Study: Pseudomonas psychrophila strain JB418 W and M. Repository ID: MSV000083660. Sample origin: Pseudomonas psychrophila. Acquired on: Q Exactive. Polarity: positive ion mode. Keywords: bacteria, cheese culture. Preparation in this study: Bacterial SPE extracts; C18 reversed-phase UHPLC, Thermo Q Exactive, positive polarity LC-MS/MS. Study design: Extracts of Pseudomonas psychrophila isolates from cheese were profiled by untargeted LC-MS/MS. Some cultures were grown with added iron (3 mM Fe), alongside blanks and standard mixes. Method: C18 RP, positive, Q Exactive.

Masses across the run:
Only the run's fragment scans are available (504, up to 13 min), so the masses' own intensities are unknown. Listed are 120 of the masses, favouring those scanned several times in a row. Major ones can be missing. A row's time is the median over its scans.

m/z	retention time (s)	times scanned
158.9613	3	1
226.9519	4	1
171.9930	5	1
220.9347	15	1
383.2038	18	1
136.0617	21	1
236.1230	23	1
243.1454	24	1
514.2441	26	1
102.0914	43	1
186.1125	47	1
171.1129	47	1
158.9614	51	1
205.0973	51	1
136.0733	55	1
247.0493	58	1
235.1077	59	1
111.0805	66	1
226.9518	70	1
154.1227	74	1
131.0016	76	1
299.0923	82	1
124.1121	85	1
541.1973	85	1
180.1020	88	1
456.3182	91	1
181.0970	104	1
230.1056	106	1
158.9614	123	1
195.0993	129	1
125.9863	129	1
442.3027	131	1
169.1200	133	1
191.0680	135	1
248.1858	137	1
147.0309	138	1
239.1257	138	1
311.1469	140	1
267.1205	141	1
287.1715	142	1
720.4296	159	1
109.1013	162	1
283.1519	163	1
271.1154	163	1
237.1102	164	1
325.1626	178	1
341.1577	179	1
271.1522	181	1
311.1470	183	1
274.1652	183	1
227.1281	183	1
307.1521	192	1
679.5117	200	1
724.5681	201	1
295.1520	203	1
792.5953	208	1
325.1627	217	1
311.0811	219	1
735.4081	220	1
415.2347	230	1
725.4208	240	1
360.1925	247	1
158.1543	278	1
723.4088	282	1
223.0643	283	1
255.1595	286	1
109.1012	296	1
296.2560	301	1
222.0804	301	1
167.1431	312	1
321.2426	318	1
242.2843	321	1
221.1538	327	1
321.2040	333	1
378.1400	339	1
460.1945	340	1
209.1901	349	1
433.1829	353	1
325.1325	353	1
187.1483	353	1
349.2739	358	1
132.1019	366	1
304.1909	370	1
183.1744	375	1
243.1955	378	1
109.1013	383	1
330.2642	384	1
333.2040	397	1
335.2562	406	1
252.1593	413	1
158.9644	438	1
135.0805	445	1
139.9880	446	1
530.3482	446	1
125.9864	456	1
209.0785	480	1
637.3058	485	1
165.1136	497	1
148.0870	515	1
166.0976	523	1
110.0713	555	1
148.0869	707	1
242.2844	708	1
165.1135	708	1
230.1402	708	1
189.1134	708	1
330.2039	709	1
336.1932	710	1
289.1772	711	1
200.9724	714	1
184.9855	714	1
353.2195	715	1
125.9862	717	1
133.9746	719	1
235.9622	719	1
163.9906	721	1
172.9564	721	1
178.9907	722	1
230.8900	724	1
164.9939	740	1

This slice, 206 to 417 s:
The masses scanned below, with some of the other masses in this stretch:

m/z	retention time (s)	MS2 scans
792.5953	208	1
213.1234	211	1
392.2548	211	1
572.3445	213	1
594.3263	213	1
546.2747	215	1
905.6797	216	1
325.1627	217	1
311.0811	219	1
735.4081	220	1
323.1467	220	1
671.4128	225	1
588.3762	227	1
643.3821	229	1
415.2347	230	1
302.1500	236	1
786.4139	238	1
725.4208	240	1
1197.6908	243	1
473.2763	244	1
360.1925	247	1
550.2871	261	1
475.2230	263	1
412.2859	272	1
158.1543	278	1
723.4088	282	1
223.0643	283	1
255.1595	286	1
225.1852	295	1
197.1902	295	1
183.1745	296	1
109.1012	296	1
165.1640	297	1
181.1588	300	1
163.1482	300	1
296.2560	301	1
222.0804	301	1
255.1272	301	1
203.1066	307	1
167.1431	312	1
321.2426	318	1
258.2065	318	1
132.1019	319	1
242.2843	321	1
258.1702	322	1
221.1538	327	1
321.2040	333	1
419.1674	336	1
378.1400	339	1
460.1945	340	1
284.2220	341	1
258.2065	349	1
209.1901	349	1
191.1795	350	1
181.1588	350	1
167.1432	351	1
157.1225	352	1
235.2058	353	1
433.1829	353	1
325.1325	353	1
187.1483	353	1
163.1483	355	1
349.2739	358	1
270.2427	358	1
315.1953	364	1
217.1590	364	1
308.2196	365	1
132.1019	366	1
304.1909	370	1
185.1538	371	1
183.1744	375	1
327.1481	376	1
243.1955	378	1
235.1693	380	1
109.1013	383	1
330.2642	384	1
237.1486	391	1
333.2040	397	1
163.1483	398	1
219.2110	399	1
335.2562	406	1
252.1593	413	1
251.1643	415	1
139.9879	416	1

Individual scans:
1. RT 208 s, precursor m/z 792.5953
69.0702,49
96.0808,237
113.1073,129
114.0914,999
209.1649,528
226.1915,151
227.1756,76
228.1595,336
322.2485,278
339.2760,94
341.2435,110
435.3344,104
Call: By mass alone: 114.0914 C6H12NO+, 113.1073 C6H13N2+, 96.0808 C6H10N+.

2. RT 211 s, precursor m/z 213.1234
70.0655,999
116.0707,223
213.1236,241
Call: Ion C10H17N2O3+, likely [M+H]+ of C10H16N2O3; structure open. Estimated probability 1.00. Likely class: Carboxylic acids and derivatives.
Chance of each structure for C10H16N2O3 [M+H]+: Pro-Pro, O=C(O)C1CCCN1C(=O)C1CCCN1, p=0.51; not listed, p=0.49
Annotated peaks: 213.1236 C10H17N2O3+ precursor; 116.0707 C5H10NO2+ (C5H7NO lost); 70.0655 C4H8N+

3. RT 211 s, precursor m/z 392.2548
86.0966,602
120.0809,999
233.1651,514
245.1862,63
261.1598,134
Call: Tentatively Phe-Leu-Leu, CC(C)CC(NC(=O)C(CC(C)C)NC(=O)C(N)Cc1ccccc1)C(=O)O or a related isomer (C21H33N3O4, [M+H]+). Estimated probability 0.53. Likely class: Polypeptides.
Chance of each structure for C21H33N3O4 [M+H]+: Phe-Leu-Leu, CC(C)CC(NC(=O)C(CC(C)C)NC(=O)C(N)Cc1ccccc1)C(=O)O, p=0.34; Phe-Leu-Ile, CCC(C)C(NC(=O)C(CC(C)C)NC(=O)C(N)Cc1ccccc1)C(=O)O, p=0.14; Phe-Ile-Leu, CCC(C)C(NC(=O)C(N)Cc1ccccc1)C(=O)NC(CC(C)C)C(=O)O, p=0.08; Phe-Ile-Ile, CCC(C)C(NC(=O)C(NC(=O)C(N)Cc1ccccc1)C(C)CC)C(=O)O, p=0.05; not listed, p=0.39
Annotated peaks: 261.1598 C15H21N2O2+; 245.1862 C12H25N2O3+; 233.1651 C14H21N2O+; 120.0809 C8H10N+; 86.0966 C5H12N+

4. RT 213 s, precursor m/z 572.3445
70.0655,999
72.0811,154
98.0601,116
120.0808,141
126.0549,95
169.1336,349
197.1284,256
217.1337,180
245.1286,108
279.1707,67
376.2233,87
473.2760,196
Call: Tentatively CC(C)CC(NC(=O)C(Cc1ccccc1)NC(=O)C1CCCN1C(=O)C1CCCN1C(=O)C(N)C(C)C)C(=O)O or a related isomer (C30H45N5O6, [M+H]+). Estimated probability 0.62. Likely class: Polypeptides.
Annotated peaks: 473.2760 C25H37N4O5+ (C5H9NO lost); 376.2233 C20H30N3O4+; 279.1707 C15H23N2O3+; 245.1286 C14H17N2O2+; 217.1337 C13H17N2O+; 197.1284 C10H17N2O2+; 169.1336 C9H17N2O+; 126.0549 C6H8NO2+; 120.0808 C8H10N+; 98.0601 C5H8NO+; 72.0811 C4H10N+; 70.0655 C4H8N+

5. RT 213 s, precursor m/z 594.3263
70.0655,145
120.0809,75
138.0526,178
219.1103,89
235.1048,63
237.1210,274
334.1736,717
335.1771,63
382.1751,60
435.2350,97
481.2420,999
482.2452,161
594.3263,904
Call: Comes out with scan 4, and the two masses fit one molecule, C30H45N5O6, as [M+H]+ there and [M+Na]+ here. Tentatively CC(C)CC(NC(=O)C(Cc1ccccc1)NC(=O)C1CCCN1C(=O)C1CCCN1C(=O)C(N)C(C)C)C(=O)O or a related isomer (C30H45N5O6, [M+Na]+). Estimated probability 0.52. Likely class: Polypeptides.
Chance of each structure for C30H45N5O6 [M+Na]+: CC(C)CC(NC(=O)C(Cc1ccccc1)NC(=O)C1CCCN1C(=O)C1CCCN1C(=O)C(N)C(C)C)C(=O)O, p=0.37; CCC(C)C(NC(=O)C(Cc1ccccc1)NC(=O)C1CCCN1C(=O)C1CCCN1C(=O)C(N)C(C)C)C(=O)O (in silico), p=0.07; not listed, p=0.56
Annotated peaks: 594.3263 C30H45N5NaO6+ precursor; 481.2420 C24H34N4NaO5+; 334.1736 C15H25N3NaO4+; 237.1210 C10H18N2NaO3+; 219.1103 C10H16N2NaO2+; 138.0526 C5H9NNaO2+; 120.0809 C8H10N+; 70.0655 C4H8N+

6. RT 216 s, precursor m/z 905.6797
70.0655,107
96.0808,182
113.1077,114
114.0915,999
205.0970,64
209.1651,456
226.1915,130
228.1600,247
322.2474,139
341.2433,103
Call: By mass alone: 114.0915 C6H12NO+, 113.1077 C6H13N2+, 96.0808 C6H10N+, 70.0655 C4H8N+.

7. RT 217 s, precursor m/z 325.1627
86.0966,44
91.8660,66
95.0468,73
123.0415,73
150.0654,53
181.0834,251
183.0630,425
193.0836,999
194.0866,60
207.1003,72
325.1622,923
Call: Ion C15H26NaO6+, likely [M+Na]+ of C15H26O6; structure open. Estimated probability 0.89.
Annotated peaks: 325.1622 C15H26NaO6+ precursor; 207.1003 C10H16NaO3+; 193.0836 C9H14NaO3+; 183.0630 C7H12NaO4+; 181.0834 C8H14NaO3+; 123.0415 C5H8NaO2+; 95.0468 C4H8NaO+

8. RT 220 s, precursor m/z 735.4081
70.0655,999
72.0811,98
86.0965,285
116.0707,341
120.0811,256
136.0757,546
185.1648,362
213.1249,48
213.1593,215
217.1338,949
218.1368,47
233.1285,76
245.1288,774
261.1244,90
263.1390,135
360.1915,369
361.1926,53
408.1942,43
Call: Ion C39H55N6O8+, likely [M+H]+ of C39H54N6O8; structure open. Estimated probability 0.96. Likely class: Polypeptides.
Chance of each structure for C39H54N6O8 [M+H]+: CC(C)CC(N)C(=O)NC(C(=O)NC(Cc1ccc(O)cc1)C(=O)N1CCCC1C(=O)NC(Cc1ccccc1)C(=O)N1CCCC1C(=O)O)C(C)C, p=0.51; not listed, p=0.49
Annotated peaks: 360.1915 C19H26N3O4+; 263.1390 C14H19N2O3+; 261.1244 C14H17N2O3+; 245.1288 C14H17N2O2+; 233.1285 C13H17N2O2+; 217.1338 C13H17N2O+; 213.1593 C11H21N2O2+; 185.1648 C10H21N2O+; 136.0757 C8H10NO+; 120.0811 C8H10N+; 116.0707 C5H10NO2+; 86.0965 C5H12N+; 72.0811 C4H10N+; 70.0655 C4H8N+

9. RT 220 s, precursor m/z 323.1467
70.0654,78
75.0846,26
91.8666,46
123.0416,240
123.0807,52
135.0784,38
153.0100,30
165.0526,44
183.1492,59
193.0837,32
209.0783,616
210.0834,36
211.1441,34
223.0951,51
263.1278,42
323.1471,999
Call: By mass alone: 123.0807 C8H11O+, 70.0654 C4H8N+.

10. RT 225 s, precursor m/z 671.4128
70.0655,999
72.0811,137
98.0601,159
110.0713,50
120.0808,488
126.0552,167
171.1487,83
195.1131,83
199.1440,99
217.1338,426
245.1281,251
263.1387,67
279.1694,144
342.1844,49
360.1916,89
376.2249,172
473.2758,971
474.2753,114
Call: Tentatively CC(C)CC(NC(=O)C(Cc1ccccc1)NC(=O)C1CCCN1C(=O)C1CCCN1C(=O)C(NC(=O)C(N)C(C)C)C(C)C)C(=O)O or a related isomer (C35H54N6O7, [M+H]+). Estimated probability 0.61. Likely class: Polypeptides.
Annotated peaks: 473.2758 C25H37N4O5+; 376.2249 C22H32O5+•; 360.1916 C19H26N3O4+; 279.1694 C13H21N5O2+•; 263.1387 C14H19N2O3+; 245.1281 C14H17N2O2+; 217.1338 C13H17N2O+; 199.1440 C10H19N2O2+; 195.1131 C10H15N2O2+; 171.1487 C9H19N2O+; 126.0552 C6H8NO2+; 120.0808 C8H10N+; 110.0713 C5H8N3+; 98.0601 C5H8NO+; 72.0811 C4H10N+; 70.0655 C4H8N+

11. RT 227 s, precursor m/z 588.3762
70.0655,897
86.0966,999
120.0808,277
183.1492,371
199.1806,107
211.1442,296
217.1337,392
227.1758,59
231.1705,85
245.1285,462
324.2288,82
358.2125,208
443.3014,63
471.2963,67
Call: Tentatively CCC(C)C(NC(=O)C1CCCN1C(=O)C(N)Cc1ccccc1)C(=O)NC(CC(C)C)C(=O)NC(C(=O)O)C(C)C or a related isomer (C31H49N5O6, [M+H]+). Estimated probability 0.53. Likely class: Polypeptides.
Annotated peaks: 471.2963 C26H39N4O4+; 443.3014 C25H39N4O3+; 358.2125 C20H28N3O3+; 324.2288 C17H30N3O3+; 245.1285 C14H17N2O2+; 231.1705 C11H23N2O3+; 227.1758 C12H23N2O2+; 217.1337 C13H17N2O+; 211.1442 C11H19N2O2+; 199.1806 C11H23N2O+; 183.1492 C10H19N2O+; 120.0808 C8H10N+; 86.0966 C5H12N+; 70.0655 C4H8N+

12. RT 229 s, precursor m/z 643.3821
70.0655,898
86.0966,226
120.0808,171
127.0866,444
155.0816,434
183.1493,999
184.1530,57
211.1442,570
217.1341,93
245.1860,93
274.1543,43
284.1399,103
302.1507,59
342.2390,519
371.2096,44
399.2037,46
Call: Ion C33H51N6O7+, likely [M+H]+ of C33H50N6O7; structure open. Estimated probability 0.99. Likely class: Polypeptides.
Chance of each structure for C33H50N6O7 [M+H]+: CCC(C)C(NC(=O)C(NC(=O)C1CCCN1C(=O)C(Cc1ccccc1)NC(=O)C1CCCN1C(=O)CN)C(C)CC)C(=O)O, p=0.20; CCC(C)C(NC(=O)C1CCCN1C(=O)C(Cc1ccccc1)NC(=O)C1CCCN1C(=O)CN)C(=O)NC(CC(C)C)C(=O)O, p=0.08; not listed, p=0.72
Annotated peaks: 399.2037 C21H27N4O4+; 342.2390 C17H32N3O4+; 302.1507 C16H20N3O3+; 284.1399 C16H18N3O2+; 274.1543 C15H20N3O2+; 245.1860 C12H25N2O3+; 217.1341 C13H17N2O+; 211.1442 C11H19N2O2+; 183.1493 C10H19N2O+; 155.0816 C7H11N2O2+; 127.0866 C6H11N2O+; 120.0808 C8H10N+; 86.0966 C5H12N+; 70.0655 C4H8N+

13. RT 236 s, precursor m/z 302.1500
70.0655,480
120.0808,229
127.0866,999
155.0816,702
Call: The ion is C16H20N3O3+. Estimated probability 0.99.
Chance of each structure for C16H21N3O4 [M+H-H2O]+: Gly-Pro-Phe, NCC(=O)N1CCCC1C(=O)NC(Cc1ccccc1)C(=O)O, p=0.13; not listed, p=0.87
Annotated peaks: 155.0816 C7H11N2O2+; 127.0866 C6H11N2O+; 120.0808 C8H10N+; 70.0655 C4H8N+

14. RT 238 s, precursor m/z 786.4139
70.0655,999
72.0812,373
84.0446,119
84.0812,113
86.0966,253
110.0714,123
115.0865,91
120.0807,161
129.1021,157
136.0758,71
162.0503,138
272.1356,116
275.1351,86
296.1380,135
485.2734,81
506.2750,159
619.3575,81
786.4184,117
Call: By mass alone: 136.0758 C8H10NO+, 129.1021 C6H13N2O+, 120.0807 C8H10N+, 115.0865 C5H11N2O+, 110.0714 C5H8N3+, 86.0966 C5H12N+, 84.0812 C5H10N+, 84.0446 C4H6NO+, 72.0812 C4H10N+, 70.0655 C4H8N+.

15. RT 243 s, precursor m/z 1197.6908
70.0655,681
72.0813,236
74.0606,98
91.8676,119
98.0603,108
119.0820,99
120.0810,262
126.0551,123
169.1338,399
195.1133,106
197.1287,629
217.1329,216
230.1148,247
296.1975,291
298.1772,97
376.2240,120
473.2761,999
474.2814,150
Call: By mass alone: 169.1338 C9H17N2O+, 126.0551 C6H8NO2+, 120.0810 C8H10N+, 119.0820 C4H11N2O2+, 98.0603 C5H8NO+, 74.0606 C3H8NO+, 70.0655 C4H8N+.

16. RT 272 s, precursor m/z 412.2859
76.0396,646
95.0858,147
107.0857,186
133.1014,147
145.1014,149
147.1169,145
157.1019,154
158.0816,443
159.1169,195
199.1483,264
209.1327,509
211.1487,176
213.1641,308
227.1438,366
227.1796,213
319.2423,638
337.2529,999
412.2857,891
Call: Ion C26H38NO3+, likely [M+H-2H2O]+ of C26H41NO5; structure open. Estimated probability 0.90. Likely class: Steroids and steroid derivatives.
Annotated peaks: 412.2857 C26H38NO3+ precursor; 337.2529 C24H33O+ (C2H5NO2 lost); 319.2423 C24H31+ (C2H7NO3 lost); 227.1796 C17H23+; 227.1438 C16H19O+; 213.1641 C16H21+; 211.1487 C16H19+; 209.1327 C16H17+; 199.1483 C15H19+; 159.1169 C12H15+; 158.0816 C7H12NO3+; 157.1019 C12H13+; 147.1169 C11H15+; 145.1014 C11H13+; 133.1014 C10H13+; 107.0857 C8H11+; 95.0858 C7H11+; 76.0396 C2H6NO2+

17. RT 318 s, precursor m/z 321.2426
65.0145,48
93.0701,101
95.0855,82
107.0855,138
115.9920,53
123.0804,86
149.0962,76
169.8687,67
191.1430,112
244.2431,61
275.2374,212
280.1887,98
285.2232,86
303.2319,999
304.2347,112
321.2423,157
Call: Ion C20H33O3+, likely [M+H]+ of C20H32O3; structure open. Estimated probability 0.92.
Annotated peaks: 321.2423 C20H33O3+ precursor; 303.2319 C20H31O2+ (H2O lost); 275.2374 C19H31O+ (CH2O2 lost); 191.1430 C13H19O+; 149.0962 C10H13O+; 123.0804 C8H11O+; 107.0855 C8H11+; 95.0855 C7H11+; 93.0701 C7H9+

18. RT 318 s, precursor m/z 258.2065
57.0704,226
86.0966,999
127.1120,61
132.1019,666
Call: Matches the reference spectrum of Leu-C8:0. Formula C14H27NO3, ion [M+H]+, structure CCCCCCCC(=O)NC(CC(C)C)C(=O)O. Stereochemistry is not determined.
Annotated peaks: 132.1019 C6H14NO2+; 127.1120 C8H15O+; 86.0966 C5H12N+; 57.0704 C4H9+

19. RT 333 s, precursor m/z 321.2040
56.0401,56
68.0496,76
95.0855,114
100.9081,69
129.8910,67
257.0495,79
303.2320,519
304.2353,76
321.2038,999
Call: By mass alone: 95.0855 C7H11+, 68.0496 C4H6N+.

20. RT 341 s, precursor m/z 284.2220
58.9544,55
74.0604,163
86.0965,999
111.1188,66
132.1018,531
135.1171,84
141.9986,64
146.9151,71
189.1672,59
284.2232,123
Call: The ion is C16H30NO3+. Estimated probability 1.00. Likely class: Carboxylic acids and derivatives.
Annotated peaks: 284.2232 C16H30NO3+ precursor; 135.1171 C10H15+; 132.1018 C6H14NO2+; 86.0965 C5H12N+; 74.0604 C3H8NO+

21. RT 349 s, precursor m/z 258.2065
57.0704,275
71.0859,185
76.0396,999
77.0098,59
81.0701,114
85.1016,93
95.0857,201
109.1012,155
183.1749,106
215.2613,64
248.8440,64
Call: Level 2: N-Lauroylglycine | C14H27NO3 | [M+H]+ | CCCCCCCCCCCC(=O)NCC(=O)O Branching and double-bond position are not determined by this spectrum. Class: Organic acids and derivatives > Carboxylic acids and derivatives.
Annotated peaks: 183.1749 C12H23O+ (C2H5NO2 lost); 109.1012 C8H13+; 95.0857 C7H11+; 85.1016 C6H13+; 81.0701 C6H9+; 76.0396 C2H6NO2+; 71.0859 C5H11+; 57.0704 C4H9+

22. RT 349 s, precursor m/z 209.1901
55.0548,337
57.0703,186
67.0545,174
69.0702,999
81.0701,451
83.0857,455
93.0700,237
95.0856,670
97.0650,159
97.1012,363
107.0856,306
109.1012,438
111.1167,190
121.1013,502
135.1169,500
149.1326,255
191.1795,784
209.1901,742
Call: The ion is C14H25O+. Estimated probability 1.00. Likely class: Fatty Acyls.
Annotated peaks: 209.1901 C14H25O+ precursor; 191.1795 C14H23+ (H2O lost); 149.1326 C11H17+ (C3H8O lost); 135.1169 C10H15+ (C4H10O lost); 121.1013 C9H13+ (C5H12O lost); 111.1167 C8H15+ (C6H10O lost); 109.1012 C8H13+; 107.0856 C8H11+; 97.1012 C7H13+; 97.0650 C6H9O+; 95.0856 C7H11+; 93.0700 C7H9+; 83.0857 C6H11+; 81.0701 C6H9+; 69.0702 C5H9+; 67.0545 C5H7+; 57.0703 C4H9+; 55.0548 C4H7+

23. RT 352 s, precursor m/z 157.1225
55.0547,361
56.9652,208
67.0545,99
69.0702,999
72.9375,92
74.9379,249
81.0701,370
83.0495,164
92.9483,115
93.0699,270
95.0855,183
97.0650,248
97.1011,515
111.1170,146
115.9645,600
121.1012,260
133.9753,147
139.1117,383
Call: The ion is C9H17O2+. Estimated probability 1.00. Likely class: Lactones.
Chance of each structure for C9H16O2 [M+H]+: Delta-nonalactone, CCCCC1CCCC(=O)O1, p=0.35; -Nonanolactone, CCCCCC1CCC(=O)O1, p=0.09; 3-Methyl-4-octanolide, CCCCC1OC(=O)CC1C, p=0.08; 4-hexyloxetan-2-one, CCCCCCC1CC(=O)O1, p=0.04; not listed, p=0.44
Annotated peaks: 139.1117 C9H15O+ (H2O lost); 121.1012 C9H13+ (2 H2O lost); 111.1170 C8H15+ (CH2O2 lost); 97.1011 C7H13+ (C2H4O2 lost); 97.0650 C6H9O+ (C3H8O lost); 95.0855 C7H11+ (C2H6O2 lost); 93.0699 C7H9+; 83.0495 C5H7O+ (C4H10O lost); 81.0701 C6H9+ (C3H8O2 lost); 69.0702 C5H9+ (C4H8O2 lost); 67.0545 C5H7+ (C4H10O2 lost); 55.0547 C4H7+

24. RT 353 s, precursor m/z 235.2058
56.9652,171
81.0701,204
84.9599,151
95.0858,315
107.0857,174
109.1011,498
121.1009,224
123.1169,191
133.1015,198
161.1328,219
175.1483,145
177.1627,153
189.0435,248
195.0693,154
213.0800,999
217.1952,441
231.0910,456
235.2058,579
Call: The ion is C16H27O+. Estimated probability 0.92.
Annotated peaks: 235.2058 C16H27O+ precursor; 217.1952 C16H25+ (H2O lost); 175.1483 C13H19+ (C3H8O lost); 161.1328 C12H17+ (C4H10O lost); 133.1015 C10H13+; 123.1169 C9H15+; 121.1009 C9H13+; 109.1011 C8H13+; 107.0857 C8H11+; 95.0858 C7H11+; 81.0701 C6H9+

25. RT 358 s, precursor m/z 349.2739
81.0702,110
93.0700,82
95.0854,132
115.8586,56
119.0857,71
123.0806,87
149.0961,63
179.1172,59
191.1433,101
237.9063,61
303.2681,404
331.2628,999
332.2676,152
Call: The ion is C22H37O3+. Estimated probability 1.00.
Annotated peaks: 331.2628 C22H35O2+ (H2O lost); 303.2681 C21H35O+ (CH2O2 lost); 191.1433 C13H19O+; 149.0961 C10H13O+; 123.0806 C8H11O+; 119.0857 C9H11+; 95.0854 C7H11+; 93.0700 C7H9+; 81.0702 C6H9+

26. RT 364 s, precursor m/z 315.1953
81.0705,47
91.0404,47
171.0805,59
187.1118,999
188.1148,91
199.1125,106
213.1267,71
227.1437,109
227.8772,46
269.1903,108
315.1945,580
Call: Level 2: 1,4a-dimethyl-9-oxo-7-propan-2-yl-3,4,10,10a-tetrahydro-2H-phenanthrene-1-carboxylic acid | C20H26O3 | [M+H]+ | CC(C)c1ccc2c(c1)C(=O)CC1C(C)(C(=O)O)CCCC21C No standard was run, so an isomer is possible. Compound class: Lipids and lipid-like molecules > Prenol lipids.
Annotated peaks: 315.1945 C20H27O3+ precursor; 269.1903 C19H25O+ (CH2O2 lost); 227.1437 C16H19O+ (C4H8O2 lost); 213.1267 C15H17O+; 199.1125 C14H15O+; 187.1118 C13H15O+; 171.0805 C12H11O+

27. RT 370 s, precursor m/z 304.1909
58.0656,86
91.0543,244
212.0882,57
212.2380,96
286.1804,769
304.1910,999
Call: The ion is C18H26NO3+. Estimated probability 0.99.
Annotated peaks: 304.1910 C18H26NO3+ precursor; 286.1804 C18H24NO2+ (H2O lost); 91.0543 C7H7+; 58.0656 C3H8N+

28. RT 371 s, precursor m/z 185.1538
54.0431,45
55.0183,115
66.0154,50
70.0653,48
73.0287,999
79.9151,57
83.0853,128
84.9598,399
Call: Ion C11H21O2+, likely [M+H]+ of C11H20O2; structure open. Estimated probability 0.96.
Annotated peaks: 83.0853 C6H11+; 73.0287 C3H5O2+; 55.0183 C3H3O+

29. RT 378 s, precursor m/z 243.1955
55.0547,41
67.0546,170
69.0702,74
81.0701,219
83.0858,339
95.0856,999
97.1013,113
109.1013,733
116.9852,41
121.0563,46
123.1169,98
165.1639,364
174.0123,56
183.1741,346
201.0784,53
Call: The ion is C14H27O3+. Estimated probability 1.00.
Chance of each structure for C14H26O3 [M+H]+: [(Z)-12-hydroxydodec-9-enyl] acetate, CC(=O)OCCCCCCCCC=CCCO, p=0.15; not listed, p=0.85
Annotated peaks: 183.1741 C12H23O+ (C2H4O2 lost); 165.1639 C12H21+ (C2H6O3 lost); 123.1169 C9H15+; 109.1013 C8H13+; 97.1013 C7H13+; 95.0856 C7H11+; 83.0858 C6H11+; 81.0701 C6H9+; 69.0702 C5H9+; 67.0546 C5H7+; 55.0547 C4H7+

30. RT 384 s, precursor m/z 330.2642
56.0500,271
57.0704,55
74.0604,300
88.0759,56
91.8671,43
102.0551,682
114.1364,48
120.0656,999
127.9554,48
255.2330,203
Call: Ion C18H36NO4+, likely [M+H]+ of C18H35NO4; structure open. Estimated probability 0.99. Likely class: Carboxylic acids and derivatives.
Chance of each structure for C18H35NO4 [M+H]+: 2-[2-hydroxyethyl(tetradecanoyl)amino]acetic acid, CCCCCCCCCCCCCC(=O)N(CCO)CC(=O)O, p=0.43; Thr-C14:0, CCCCCCCCCCCCCC(=O)NC(C(=O)O)C(C)O, p=0.05; not listed, p=0.52
Annotated peaks: 255.2330 C16H31O2+ (C2H5NO2 lost); 120.0656 C4H10NO3+; 102.0551 C4H8NO2+; 88.0759 C4H10NO+; 74.0604 C3H8NO+; 57.0704 C4H9+; 56.0500 C3H6N+

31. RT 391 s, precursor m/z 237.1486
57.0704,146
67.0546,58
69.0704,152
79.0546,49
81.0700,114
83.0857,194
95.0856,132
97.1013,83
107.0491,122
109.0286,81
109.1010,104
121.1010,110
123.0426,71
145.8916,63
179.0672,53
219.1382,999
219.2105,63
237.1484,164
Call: Ion C14H21O3+, likely [M+H]+ of C14H20O3; structure open. Estimated probability 0.88.
Annotated peaks: 237.1484 C14H21O3+ precursor; 219.1382 C14H19O2+ (H2O lost); 121.1010 C9H13+; 109.1010 C8H13+; 109.0286 C6H5O2+; 107.0491 C7H7O+; 97.1013 C7H13+; 95.0856 C7H11+; 83.0857 C6H11+; 81.0700 C6H9+; 79.0546 C6H7+; 69.0704 C5H9+; 67.0546 C5H7+; 57.0704 C4H9+

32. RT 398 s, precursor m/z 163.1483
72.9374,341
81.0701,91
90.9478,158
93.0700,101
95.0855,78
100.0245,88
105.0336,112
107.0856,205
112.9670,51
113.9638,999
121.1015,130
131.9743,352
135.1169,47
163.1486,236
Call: The ion is C12H19+. Possibly formed in the source. Much of the strong signal is not assigned to this ion.

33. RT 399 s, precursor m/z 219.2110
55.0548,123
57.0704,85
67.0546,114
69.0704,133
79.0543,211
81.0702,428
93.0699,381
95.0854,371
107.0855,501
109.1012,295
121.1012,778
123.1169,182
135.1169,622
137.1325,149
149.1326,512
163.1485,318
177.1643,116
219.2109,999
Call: The ion is C16H27+. Estimated probability 1.00.
Annotated peaks: 219.2109 C16H27+ precursor; 177.1643 C13H21+ (C3H6 lost); 163.1485 C12H19+ (C4H8 lost); 149.1326 C11H17+ (C5H10 lost); 137.1325 C10H17+ (C6H10 lost); 135.1169 C10H15+ (C6H12 lost); 123.1169 C9H15+ (C7H12 lost); 121.1012 C9H13+ (C7H14 lost); 109.1012 C8H13+; 107.0855 C8H11+; 95.0854 C7H11+; 93.0699 C7H9+; 81.0702 C6H9+; 79.0543 C6H7+; 69.0704 C5H9+; 67.0546 C5H7+; 57.0704 C4H9+; 55.0548 C4H7+

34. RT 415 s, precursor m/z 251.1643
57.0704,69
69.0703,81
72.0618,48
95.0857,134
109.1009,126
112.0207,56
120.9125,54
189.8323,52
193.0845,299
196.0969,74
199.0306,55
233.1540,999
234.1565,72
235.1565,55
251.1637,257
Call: The ion is C15H23O3+. Estimated probability 0.99.
Annotated peaks: 251.1637 C15H23O3+ precursor; 233.1540 C15H21O2+ (H2O lost); 109.1009 C8H13+; 95.0857 C7H11+; 69.0703 C5H9+; 57.0704 C4H9+

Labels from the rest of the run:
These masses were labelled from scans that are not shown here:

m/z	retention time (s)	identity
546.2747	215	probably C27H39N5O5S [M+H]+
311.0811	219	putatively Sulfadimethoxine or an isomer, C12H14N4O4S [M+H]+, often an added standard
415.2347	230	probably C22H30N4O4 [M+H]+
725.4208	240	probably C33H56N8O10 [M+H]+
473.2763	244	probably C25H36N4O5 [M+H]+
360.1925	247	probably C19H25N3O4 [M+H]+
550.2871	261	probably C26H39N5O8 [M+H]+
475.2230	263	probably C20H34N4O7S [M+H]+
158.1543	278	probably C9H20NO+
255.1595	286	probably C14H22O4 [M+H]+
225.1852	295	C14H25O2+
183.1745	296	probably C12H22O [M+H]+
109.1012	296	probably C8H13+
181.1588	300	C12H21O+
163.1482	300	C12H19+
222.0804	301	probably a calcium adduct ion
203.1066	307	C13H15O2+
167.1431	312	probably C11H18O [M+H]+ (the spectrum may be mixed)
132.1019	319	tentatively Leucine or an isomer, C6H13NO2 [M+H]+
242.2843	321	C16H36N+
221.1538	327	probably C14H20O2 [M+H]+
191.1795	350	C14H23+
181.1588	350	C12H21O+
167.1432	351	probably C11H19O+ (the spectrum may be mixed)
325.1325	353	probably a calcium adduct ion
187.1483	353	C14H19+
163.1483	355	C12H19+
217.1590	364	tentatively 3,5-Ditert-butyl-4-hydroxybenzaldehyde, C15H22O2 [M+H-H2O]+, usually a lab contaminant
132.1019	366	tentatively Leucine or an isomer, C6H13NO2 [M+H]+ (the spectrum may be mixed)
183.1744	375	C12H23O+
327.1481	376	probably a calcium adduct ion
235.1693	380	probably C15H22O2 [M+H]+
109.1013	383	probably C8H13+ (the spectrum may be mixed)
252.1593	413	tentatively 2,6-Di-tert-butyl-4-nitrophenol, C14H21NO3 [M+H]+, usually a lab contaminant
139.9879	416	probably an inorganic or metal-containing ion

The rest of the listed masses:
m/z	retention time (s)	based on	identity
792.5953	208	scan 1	unlabelled
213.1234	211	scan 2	probably C10H16N2O3 [M+H]+
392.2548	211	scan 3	tentatively Phe-Leu-Leu or an isomer, C21H33N3O4 [M+H]+
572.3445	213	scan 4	tentatively CC(C)CC(NC(=O)C(Cc1ccccc1)NC(=O)C1CCCN1C(=O)C1CCCN1C(=O)C(N)C(C)C)C(=O)O or an isomer, C30H45N5O6 [M+H]+
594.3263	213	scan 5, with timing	probably [M+Na]+ of the molecule that gives 572.3445 (C30H45N5O6)
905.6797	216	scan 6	unlabelled
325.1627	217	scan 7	probably C15H26O6 [M+Na]+
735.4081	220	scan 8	probably C39H54N6O8 [M+H]+
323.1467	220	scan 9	unlabelled
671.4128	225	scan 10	tentatively CC(C)CC(NC(=O)C(Cc1ccccc1)NC(=O)C1CCCN1C(=O)C1CCCN1C(=O)C(NC(=O)C(N)C(C)C)C(C)C)C(=O)O or an isomer, C35H54N6O7 [M+H]+
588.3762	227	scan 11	tentatively CCC(C)C(NC(=O)C1CCCN1C(=O)C(N)Cc1ccccc1)C(=O)NC(CC(C)C)C(=O)NC(C(=O)O)C(C)C or an isomer, C31H49N5O6 [M+H]+
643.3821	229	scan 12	probably C33H50N6O7 [M+H]+
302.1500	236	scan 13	C16H20N3O3+
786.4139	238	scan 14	unlabelled
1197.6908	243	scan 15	unlabelled
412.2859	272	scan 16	probably C26H41NO5 [M+H-2H2O]+
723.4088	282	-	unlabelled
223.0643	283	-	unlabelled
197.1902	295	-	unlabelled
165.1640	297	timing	probably [M+H-H2O]+ of the molecule that gives 183.1745 (C12H22O)
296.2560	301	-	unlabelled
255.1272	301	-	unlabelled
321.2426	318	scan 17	probably C20H32O3 [M+H]+
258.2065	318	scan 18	putatively Leu-C8:0 or an isomer, C14H27NO3 [M+H]+
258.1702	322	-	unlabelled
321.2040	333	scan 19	unlabelled
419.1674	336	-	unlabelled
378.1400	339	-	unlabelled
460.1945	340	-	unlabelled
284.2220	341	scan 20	C16H30NO3+
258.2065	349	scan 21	putatively N-Lauroylglycine or an isomer, C14H27NO3 [M+H]+
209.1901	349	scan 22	C14H25O+
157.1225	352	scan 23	C9H17O2+
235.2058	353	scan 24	C16H27O+
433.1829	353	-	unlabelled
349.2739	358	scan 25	C22H37O3+
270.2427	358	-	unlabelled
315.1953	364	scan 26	putatively 1,4a-dimethyl-9-oxo-7-propan-2-yl-3,4,10,10a-tetrahydro-2H-phenanthrene-1-carboxylic acid, C20H26O3 [M+H]+
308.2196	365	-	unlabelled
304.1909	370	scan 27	C18H26NO3+
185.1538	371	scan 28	probably C11H20O2 [M+H]+
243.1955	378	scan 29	C14H27O3+
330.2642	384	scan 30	probably C18H35NO4 [M+H]+
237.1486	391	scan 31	probably C14H20O3 [M+H]+
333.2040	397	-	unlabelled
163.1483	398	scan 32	probably C12H19+ (the spectrum may be mixed)
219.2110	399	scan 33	C16H27+
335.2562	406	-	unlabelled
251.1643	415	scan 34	C15H23O3+

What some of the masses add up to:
- At 213 s, 2 masses probably come from one molecule, tentatively CC(C)CC(NC(=O)C(Cc1ccccc1)NC(=O)C1CCCN1C(=O)C1CCCN1C(=O)C(N)C(C)C)C(=O)O or an isomer (C30H45N5O6): 572.3445 [M+H]+ and 594.3263 [M+Na]+.
- At 296 s, 2 masses probably come from one molecule, C12H22O: 183.1745 [M+H]+ and 165.1640 [M+H-H2O]+.